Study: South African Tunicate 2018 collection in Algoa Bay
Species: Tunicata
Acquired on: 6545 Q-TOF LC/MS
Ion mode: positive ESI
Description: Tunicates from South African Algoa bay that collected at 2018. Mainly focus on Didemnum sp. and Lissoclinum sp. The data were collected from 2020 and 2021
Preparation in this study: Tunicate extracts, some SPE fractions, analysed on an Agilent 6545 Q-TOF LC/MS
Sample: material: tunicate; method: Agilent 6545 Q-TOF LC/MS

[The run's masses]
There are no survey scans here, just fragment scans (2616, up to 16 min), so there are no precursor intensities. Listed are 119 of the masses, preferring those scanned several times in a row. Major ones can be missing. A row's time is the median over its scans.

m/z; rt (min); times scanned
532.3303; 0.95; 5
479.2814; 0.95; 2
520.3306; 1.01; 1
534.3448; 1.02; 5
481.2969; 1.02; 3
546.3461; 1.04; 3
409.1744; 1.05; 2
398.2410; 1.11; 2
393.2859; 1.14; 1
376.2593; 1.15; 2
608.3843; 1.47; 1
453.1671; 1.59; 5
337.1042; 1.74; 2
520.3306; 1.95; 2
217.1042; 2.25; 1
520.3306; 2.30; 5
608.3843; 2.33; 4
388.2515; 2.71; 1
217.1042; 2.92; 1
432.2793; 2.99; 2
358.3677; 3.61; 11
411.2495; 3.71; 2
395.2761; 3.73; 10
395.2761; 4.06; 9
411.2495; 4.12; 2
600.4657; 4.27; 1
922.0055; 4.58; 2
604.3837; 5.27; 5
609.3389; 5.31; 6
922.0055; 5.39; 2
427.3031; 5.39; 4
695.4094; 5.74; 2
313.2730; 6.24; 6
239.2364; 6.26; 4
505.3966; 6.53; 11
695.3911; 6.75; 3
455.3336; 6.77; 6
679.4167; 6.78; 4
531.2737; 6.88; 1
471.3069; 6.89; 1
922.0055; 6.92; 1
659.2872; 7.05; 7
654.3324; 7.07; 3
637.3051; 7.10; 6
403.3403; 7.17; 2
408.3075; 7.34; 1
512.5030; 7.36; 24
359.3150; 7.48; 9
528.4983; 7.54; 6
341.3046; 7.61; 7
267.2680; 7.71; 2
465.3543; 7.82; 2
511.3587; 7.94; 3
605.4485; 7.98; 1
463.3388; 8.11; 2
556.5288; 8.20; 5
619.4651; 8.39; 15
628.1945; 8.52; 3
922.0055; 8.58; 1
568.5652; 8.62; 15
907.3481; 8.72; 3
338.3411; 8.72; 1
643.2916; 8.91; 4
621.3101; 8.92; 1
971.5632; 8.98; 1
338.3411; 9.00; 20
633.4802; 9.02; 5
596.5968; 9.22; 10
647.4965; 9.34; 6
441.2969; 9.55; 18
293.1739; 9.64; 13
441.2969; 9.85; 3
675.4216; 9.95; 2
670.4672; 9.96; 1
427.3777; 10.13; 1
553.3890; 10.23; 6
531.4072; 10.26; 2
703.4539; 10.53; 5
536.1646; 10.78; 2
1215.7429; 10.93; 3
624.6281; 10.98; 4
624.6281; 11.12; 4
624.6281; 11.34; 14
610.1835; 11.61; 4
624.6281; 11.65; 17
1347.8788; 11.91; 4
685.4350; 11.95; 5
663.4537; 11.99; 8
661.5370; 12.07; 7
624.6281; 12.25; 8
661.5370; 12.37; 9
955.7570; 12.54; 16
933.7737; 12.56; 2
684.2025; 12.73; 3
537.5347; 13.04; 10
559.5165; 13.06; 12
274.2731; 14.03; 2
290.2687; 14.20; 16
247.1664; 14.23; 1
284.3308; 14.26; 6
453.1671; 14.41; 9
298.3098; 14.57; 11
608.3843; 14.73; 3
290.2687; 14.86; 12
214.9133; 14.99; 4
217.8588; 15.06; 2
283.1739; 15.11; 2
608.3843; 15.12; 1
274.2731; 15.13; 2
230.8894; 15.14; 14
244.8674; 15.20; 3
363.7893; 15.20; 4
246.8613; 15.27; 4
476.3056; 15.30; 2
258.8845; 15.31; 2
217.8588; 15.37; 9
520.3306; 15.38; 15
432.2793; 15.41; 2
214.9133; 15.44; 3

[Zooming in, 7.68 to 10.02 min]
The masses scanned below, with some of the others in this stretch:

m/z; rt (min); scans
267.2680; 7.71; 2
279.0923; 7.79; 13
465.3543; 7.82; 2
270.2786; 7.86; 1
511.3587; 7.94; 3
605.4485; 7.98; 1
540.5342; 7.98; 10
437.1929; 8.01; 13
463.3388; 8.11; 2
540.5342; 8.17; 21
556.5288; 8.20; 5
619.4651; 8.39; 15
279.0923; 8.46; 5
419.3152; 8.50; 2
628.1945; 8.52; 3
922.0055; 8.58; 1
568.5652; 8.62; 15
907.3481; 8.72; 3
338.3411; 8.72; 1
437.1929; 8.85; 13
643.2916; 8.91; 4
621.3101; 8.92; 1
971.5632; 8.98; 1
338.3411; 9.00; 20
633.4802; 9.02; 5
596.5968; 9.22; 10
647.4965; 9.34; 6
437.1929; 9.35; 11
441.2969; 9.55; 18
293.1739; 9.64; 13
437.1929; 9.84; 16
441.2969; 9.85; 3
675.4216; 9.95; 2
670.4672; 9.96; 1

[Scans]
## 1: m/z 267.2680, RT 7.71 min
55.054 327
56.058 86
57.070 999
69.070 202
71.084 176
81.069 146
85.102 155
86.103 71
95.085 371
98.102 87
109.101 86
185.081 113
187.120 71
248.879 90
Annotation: Best ion formula, uncertain: C18H35O+. A better scan would help confirm this. Confidence 0.88.
Assigned peaks: 55.054 C4H7+; 57.070 C4H9+; 69.070 C5H9+; 81.069 C6H9+; 95.085 C7H11+; 109.101 C8H13+

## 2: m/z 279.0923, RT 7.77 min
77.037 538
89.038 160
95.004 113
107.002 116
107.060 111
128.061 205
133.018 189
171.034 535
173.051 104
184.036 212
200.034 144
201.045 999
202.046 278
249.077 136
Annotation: [M+H]+ of C18H15OP, probably Triphenylphosphine oxide, O=P(c1ccccc1)(c1ccccc1)c1ccccc1.

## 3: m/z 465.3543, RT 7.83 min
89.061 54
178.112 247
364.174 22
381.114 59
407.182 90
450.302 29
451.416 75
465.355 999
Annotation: Best ion formula, uncertain: C26H50NaO5+. This ion alone may not settle the call.

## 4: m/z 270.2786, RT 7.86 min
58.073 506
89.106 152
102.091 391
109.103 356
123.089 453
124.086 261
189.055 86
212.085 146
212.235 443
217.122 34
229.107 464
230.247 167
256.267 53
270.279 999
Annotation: Best ion formula, uncertain: C17H36NO+. A better scan would help confirm this. Some main peaks are unassigned, so the spectrum may be mixed.

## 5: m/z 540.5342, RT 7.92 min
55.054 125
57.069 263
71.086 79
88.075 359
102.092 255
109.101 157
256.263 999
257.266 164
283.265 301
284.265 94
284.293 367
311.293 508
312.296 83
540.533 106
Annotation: Ion formula C34H70NO3+; adduct and structure open. Confidence 0.99.
Assigned peaks: 55.054 C4H7+; 57.069 C4H9+; 71.086 C5H11+; 88.075 C4H10NO+; 102.092 C5H12NO+; 109.101 C8H13+; 256.263 C16H34NO+; 284.293 C18H38NO+; 311.293 C20H39O2+; 540.533 C34H70NO3+ precursor

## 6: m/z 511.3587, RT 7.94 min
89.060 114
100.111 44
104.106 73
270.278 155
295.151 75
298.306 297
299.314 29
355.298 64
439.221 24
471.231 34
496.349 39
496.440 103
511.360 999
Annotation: By mass alone: 100.111 C6H14N+, 89.060 C4H9O2+.

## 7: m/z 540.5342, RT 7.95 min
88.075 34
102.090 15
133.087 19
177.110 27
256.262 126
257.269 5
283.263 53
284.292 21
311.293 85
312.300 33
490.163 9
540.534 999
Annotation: Ion formula C34H70NO3+; adduct and structure open. Confidence 0.99.
Assigned peaks: 88.075 C4H10NO+; 102.090 C5H12NO+; 256.262 C16H34NO+; 283.263 C18H35O2+; 311.293 C20H39O2+; 540.534 C34H70NO3+ precursor

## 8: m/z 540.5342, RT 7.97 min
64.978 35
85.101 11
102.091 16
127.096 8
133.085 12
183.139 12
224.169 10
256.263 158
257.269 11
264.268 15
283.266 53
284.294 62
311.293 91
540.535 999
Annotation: Ion formula C34H70NO3+; adduct and structure open. Confidence 0.99.
Assigned peaks: 85.101 C6H13+; 102.091 C5H12NO+; 256.263 C16H34NO+; 264.268 C18H34N+; 284.294 C18H38NO+; 311.293 C20H39O2+; 540.535 C34H70NO3+ precursor

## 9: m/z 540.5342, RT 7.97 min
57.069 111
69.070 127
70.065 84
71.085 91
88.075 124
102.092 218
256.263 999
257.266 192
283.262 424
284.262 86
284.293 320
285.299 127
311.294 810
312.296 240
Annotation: Ion formula C34H70NO3+; adduct and structure open. Confidence 0.99.
Assigned peaks: 57.069 C4H9+; 69.070 C5H9+; 70.065 C4H8N+; 71.085 C5H11+; 88.075 C4H10NO+; 102.092 C5H12NO+; 256.263 C16H34NO+; 283.262 C18H35O2+; 284.293 C18H38NO+; 311.294 C20H39O2+

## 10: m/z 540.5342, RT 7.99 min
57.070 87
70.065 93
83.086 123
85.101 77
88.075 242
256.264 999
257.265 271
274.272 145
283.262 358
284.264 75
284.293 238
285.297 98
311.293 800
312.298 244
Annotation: Ion formula C34H70NO3+; adduct and structure open. Confidence 0.99.
Assigned peaks: 57.070 C4H9+; 70.065 C4H8N+; 83.086 C6H11+; 85.101 C6H13+; 88.075 C4H10NO+; 256.264 C16H34NO+; 283.262 C18H35O2+; 284.293 C18H38NO+; 311.293 C20H39O2+

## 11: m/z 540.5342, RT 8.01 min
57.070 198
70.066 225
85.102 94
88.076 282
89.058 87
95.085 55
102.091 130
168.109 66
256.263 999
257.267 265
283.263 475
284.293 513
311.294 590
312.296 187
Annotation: Ion formula C34H70NO3+; adduct and structure open. Confidence 0.99.
Assigned peaks: 57.070 C4H9+; 85.102 C6H13+; 88.076 C4H10NO+; 95.085 C7H11+; 102.091 C5H12NO+; 256.263 C16H34NO+; 283.263 C18H35O2+; 284.293 C18H38NO+; 311.294 C20H39O2+

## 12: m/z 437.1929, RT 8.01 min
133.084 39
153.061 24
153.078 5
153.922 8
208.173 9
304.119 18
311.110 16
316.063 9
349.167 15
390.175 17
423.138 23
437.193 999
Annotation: Best ion formula, uncertain: C24H30NaO6+. A better scan would help confirm this.

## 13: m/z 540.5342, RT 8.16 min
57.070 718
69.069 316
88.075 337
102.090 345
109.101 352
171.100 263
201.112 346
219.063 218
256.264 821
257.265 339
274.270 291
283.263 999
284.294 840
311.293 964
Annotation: Ion formula C34H70NO3+; adduct and structure open. Confidence 0.91.
Assigned peaks: 57.070 C4H9+; 88.075 C4H10NO+; 102.090 C5H12NO+; 109.101 C8H13+; 256.264 C16H34NO+; 283.263 C18H35O2+; 284.294 C18H38NO+; 311.293 C20H39O2+
Ranked candidates for C34H69NO3 [M+H]+: 2-[dodecyl(2-hydroxyethyl)amino]ethyl octadecanoate, CCCCCCCCCCCCCCCCCC(=O)OCCN(CCO)CCCCCCCCCCCC (7%); N-[(2S,3S,5S)-3,5-dihydroxyoctadecan-2-yl]hexadecanamide, CCCCCCCCCCCCCCCC(=O)NC(C)C(O)CC(O)CCCCCCCCCCCCC (4%); not listed (89%)

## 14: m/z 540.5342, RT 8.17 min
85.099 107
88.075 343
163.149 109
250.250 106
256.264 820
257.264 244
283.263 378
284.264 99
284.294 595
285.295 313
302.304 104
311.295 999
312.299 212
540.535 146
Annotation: Ion formula C34H70NO3+; adduct and structure open. Confidence 0.99.
Assigned peaks: 88.075 C4H10NO+; 163.149 C12H19+; 256.264 C16H34NO+; 283.263 C18H35O2+; 284.294 C18H38NO+; 302.304 C18H40NO2+; 311.295 C20H39O2+; 540.535 C34H70NO3+ precursor

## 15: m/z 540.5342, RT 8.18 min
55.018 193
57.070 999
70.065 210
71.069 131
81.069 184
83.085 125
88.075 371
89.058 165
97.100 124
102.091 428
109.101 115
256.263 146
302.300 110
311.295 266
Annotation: Ion formula C34H70NO3+; adduct and structure open. Confidence 0.99.
Assigned peaks: 55.018 C3H3O+; 57.070 C4H9+; 83.085 C6H11+; 97.100 C7H13+; 109.101 C8H13+; 256.263 C16H34NO+; 311.295 C20H39O2+

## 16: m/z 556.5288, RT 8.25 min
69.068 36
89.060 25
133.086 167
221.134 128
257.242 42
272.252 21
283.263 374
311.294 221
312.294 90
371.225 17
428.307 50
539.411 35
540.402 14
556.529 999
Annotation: Best ion formula, uncertain: C34H70NO4+. Confidence 0.59.
Assigned peaks: 283.263 C18H35O2+; 311.294 C20H39O2+; 556.529 C34H70NO4+ precursor
Ranked candidates for C34H66O4 [M+NH4]+: 2-hexadecanoyloxyethyl hexadecanoate, CCCCCCCCCCCCCCCC(=O)OCCOC(=O)CCCCCCCCCCCCCCC (14%); 3-tetradecanoyloxybutyl hexadecanoate, CCCCCCCCCCCCCCCC(=O)OCCC(C)OC(=O)CCCCCCCCCCCCC (3%); not listed (83%)

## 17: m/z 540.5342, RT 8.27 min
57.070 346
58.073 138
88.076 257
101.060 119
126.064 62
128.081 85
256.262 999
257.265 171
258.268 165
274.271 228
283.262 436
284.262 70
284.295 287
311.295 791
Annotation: Ion formula C34H70NO3+; adduct and structure open. Confidence 0.99.
Assigned peaks: 57.070 C4H9+; 88.076 C4H10NO+; 101.060 C5H9O2+; 256.262 C16H34NO+; 283.262 C18H35O2+; 284.295 C18H38NO+; 311.295 C20H39O2+

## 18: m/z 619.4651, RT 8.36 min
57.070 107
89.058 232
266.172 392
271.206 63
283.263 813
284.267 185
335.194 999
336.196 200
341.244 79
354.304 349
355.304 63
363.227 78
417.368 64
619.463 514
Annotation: Likely formula C34H64N2O6 ([M+Na]+, ion C34H64N2NaO6+). Confidence 0.78.
Assigned peaks: 57.070 C4H9+; 266.172 C13H25NNaO3+; 271.206 C19H27O+; 283.263 C18H35O2+; 335.194 C16H28N2NaO4+; 363.227 C18H32N2NaO4+; 619.463 C34H64N2NaO6+ precursor

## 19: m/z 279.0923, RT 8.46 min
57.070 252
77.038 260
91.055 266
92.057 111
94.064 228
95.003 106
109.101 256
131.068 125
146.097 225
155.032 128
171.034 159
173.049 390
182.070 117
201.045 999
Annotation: Ion formula C18H16OP+; adduct and structure open.

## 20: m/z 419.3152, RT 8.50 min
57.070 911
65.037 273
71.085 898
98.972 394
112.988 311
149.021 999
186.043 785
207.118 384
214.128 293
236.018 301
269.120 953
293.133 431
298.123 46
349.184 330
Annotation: Ion formula C26H43O4+; adduct and structure open. Some main peaks are unassigned, so the spectrum may be mixed.

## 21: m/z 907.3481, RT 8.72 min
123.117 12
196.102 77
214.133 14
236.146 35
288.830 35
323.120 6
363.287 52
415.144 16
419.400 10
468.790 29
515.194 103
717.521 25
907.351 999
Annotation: [M+Na]+ of C53H58O8P2; best candidate, uncertain: CC(C)(c1ccccc1)c1ccc(OP2(=O)OCC3(CO2)COP(=O)(Oc2ccc(C(C)(C)c4ccccc4)cc2C(C)(C)c2ccccc2)OC3)c(C(C)(C)c2ccccc2)c1. This ion alone may not settle the call. Confidence 0.58.
Assigned peaks: 123.117 C9H15+; 214.133 C13H19NaO+•; 363.287 C21H40NaO3+; 907.351 C53H58NaO8P2+ precursor

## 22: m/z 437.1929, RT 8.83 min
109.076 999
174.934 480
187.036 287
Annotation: Best ion formula, uncertain: C24H30NaO6+. A better scan would help confirm this. Some main peaks are unassigned, so the spectrum may be mixed.

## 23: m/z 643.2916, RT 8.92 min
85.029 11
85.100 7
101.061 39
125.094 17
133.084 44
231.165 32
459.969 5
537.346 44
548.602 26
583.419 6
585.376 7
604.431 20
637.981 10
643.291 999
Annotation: Best ion formula, uncertain: C33H50NaO7P2+. This ion alone may not settle the call.

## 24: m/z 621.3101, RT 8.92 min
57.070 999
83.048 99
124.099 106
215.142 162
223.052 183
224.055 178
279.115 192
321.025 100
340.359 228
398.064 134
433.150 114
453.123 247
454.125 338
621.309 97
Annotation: Likely formula C33H50O7P2 ([M+H]+, ion C33H51O7P2+). A better scan would help confirm this. Confidence 0.87.
Assigned peaks: 57.070 C4H9+; 215.142 C15H19O+; 223.052 C11H12O3P+; 279.115 C15H20O3P+; 453.123 C21H27O7P2+; 621.309 C33H51O7P2+ precursor
Ranked candidates for C33H50O7P2 [M+H]+: CC(C)(C)c1ccc(OP2OCC3(CO2)COP(=O)(Oc2ccc(C(C)(C)C)cc2C(C)(C)C)OC3)c(C(C)(C)C)c1 (10%); CC(C)(C)c1ccc(OP2(=O)CC3(CO2)COP(=O)(Oc2ccc(C(C)(C)C)cc2C(C)(C)C)OC3)c(C(C)(C)C)c1 (in silico) (3%); not listed (87%)

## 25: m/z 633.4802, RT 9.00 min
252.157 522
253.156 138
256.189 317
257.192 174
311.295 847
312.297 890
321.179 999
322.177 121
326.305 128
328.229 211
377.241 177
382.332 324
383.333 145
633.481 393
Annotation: Best ion formula, uncertain: C35H66N2NaO6+. Confidence 0.55.
Assigned peaks: 252.157 C12H23NNaO3+; 256.189 C12H27NNaO3+; 311.295 C20H39O2+; 321.179 C15H26N2NaO4+; 326.305 C20H40NO2+; 377.241 C19H34N2NaO4+; 382.332 C23H44NO3+; 633.481 C35H66N2NaO6+ precursor

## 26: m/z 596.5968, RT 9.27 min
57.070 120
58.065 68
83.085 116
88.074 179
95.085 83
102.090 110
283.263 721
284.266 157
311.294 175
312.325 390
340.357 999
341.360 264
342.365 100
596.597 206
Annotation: Best ion formula, uncertain: C38H78NO3+. Confidence 0.59.
Assigned peaks: 57.070 C4H9+; 58.065 C3H8N+; 83.085 C6H11+; 95.085 C7H11+; 102.090 C5H12NO+; 283.263 C18H35O2+; 311.294 C20H39O2+; 312.325 C20H42NO+; 340.357 C22H46NO+; 596.597 C38H78NO3+ precursor

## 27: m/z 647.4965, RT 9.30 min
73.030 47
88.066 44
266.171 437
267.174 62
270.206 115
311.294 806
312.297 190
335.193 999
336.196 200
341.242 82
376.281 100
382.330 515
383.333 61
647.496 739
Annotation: Likely formula C36H68N2O6 ([M+Na]+, ion C36H68N2NaO6+). Confidence 0.78.
Assigned peaks: 266.171 C13H25NNaO3+; 270.206 C15H28NO3+; 311.294 C20H39O2+; 335.193 C16H28N2NaO4+; 376.281 C21H39NNaO3+; 647.496 C36H68N2NaO6+ precursor

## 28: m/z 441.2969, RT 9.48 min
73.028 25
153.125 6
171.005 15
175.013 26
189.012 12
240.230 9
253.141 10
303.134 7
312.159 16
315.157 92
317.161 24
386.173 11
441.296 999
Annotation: Likely formula C26H42O4 ([M+Na]+, ion C26H42NaO4+). Confidence 0.77. Likely class: Benzene and substituted derivatives.
Assigned peaks: 73.028 C3H5O2+; 153.125 C8H18NaO+; 253.141 C12H22NaO4+; 315.157 C17H24NaO4+; 441.296 C26H42NaO4+ precursor

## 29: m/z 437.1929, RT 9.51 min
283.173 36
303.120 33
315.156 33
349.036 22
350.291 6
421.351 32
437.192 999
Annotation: Best ion formula, uncertain: C24H30NaO6+.

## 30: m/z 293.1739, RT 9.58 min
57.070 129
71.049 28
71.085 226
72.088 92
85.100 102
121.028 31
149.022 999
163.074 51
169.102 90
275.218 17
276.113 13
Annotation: Likely formula C17H24O4 ([M+H]+, ion C17H25O4+). Confidence 0.98. Likely class: Benzene and substituted derivatives.
Assigned peaks: 57.070 C4H9+; 71.085 C5H11+; 149.022 C8H5O3+
Ranked candidates for C17H24O4 [M+H]+: monoisononyl phthalate, CC(C)CCCCCCOC(=O)c1ccccc1C(=O)O (18%); 2-nonoxycarbonylbenzoic acid, CCCCCCCCCOC(=O)c1ccccc1C(=O)O (17%); not listed (65%)

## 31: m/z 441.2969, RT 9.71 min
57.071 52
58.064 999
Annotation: Best ion formula, uncertain: C26H42NaO4+. A better scan would help confirm this. Some main peaks are unassigned, so the spectrum may be mixed.

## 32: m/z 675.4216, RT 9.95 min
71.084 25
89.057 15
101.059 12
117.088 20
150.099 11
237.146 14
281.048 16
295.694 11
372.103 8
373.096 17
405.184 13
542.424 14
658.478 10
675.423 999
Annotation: Best ion formula, uncertain: C40H60NaO7+. This ion alone may not settle the call.

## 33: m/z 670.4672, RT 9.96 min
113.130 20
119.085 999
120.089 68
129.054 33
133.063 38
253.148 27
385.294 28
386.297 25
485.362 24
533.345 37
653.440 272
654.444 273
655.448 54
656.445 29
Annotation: Best ion formula, uncertain: C40H64NO7+. Confidence 0.77.
Assigned peaks: 119.085 C9H11+; 653.440 C40H61O7+ (NH3 lost)

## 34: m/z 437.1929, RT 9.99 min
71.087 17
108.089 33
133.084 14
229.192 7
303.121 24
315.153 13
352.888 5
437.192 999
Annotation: Ion formula C24H30NaO6+; adduct and structure open. A better scan would help confirm this.

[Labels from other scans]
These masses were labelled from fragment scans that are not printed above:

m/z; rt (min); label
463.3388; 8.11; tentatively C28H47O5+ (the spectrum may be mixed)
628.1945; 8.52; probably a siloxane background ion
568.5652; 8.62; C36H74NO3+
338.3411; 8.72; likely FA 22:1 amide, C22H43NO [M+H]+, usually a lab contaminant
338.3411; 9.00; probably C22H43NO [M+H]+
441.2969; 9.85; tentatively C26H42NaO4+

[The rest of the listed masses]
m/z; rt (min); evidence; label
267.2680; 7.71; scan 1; tentatively C18H35O+
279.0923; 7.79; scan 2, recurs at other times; likely Triphenylphosphine oxide, C18H15OP [M+H]+, usually a lab contaminant (perhaps background, or a peak's tail)
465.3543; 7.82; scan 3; tentatively C26H50NaO5+
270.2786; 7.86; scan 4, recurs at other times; tentatively C17H36NO+ (the spectrum may be mixed) (perhaps background, or a peak's tail)
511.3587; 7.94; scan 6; unknown
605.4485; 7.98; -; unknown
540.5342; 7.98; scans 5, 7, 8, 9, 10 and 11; C34H70NO3+
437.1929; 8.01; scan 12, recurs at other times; tentatively C24H30NaO6+ (perhaps background, or a peak's tail)
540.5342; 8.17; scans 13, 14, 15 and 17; C34H70NO3+
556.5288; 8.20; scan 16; tentatively C34H70NO4+
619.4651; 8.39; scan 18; probably C34H64N2O6 [M+Na]+
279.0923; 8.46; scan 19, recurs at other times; probably C18H16OP+ (perhaps background, or a peak's tail)
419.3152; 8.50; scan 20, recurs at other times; probably C26H43O4+ (the spectrum may be mixed) (perhaps background, or a peak's tail)
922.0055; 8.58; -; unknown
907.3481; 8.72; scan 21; tentatively CC(C)(c1ccccc1)c1ccc(OP2(=O)OCC3(CO2)COP(=O)(Oc2ccc(C(C)(C)c4ccccc4)cc2C(C)(C)c2ccccc2)OC3)c(C(C)(C)c2ccccc2)c1, C53H58O8P2 [M+Na]+, usually a lab contaminant
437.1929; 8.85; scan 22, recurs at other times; tentatively C24H30NaO6+ (the spectrum may be mixed) (perhaps background, or a peak's tail)
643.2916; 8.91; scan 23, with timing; probably [M+Na]+ of the molecule that gives 621.3101 (C33H50O7P2)
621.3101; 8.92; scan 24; probably C33H50O7P2 [M+H]+
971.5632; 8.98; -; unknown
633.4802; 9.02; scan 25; tentatively C35H66N2NaO6+
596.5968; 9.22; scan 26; tentatively C38H78NO3+
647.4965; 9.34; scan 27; probably C36H68N2O6 [M+Na]+
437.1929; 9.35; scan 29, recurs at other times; tentatively C24H30NaO6+ (perhaps background, or a peak's tail)
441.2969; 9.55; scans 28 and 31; probably C26H42O4 [M+Na]+
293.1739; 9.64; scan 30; probably C17H24O4 [M+H]+
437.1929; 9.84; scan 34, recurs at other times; probably C24H30NaO6+ (perhaps background, or a peak's tail)
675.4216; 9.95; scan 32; tentatively C40H60NaO7+
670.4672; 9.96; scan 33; tentatively C40H64NO7+

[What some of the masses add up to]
- At 8.92 min, 2 masses probably come from one molecule, C33H50O7P2: 621.3101 [M+H]+ and 643.2916 [M+Na]+.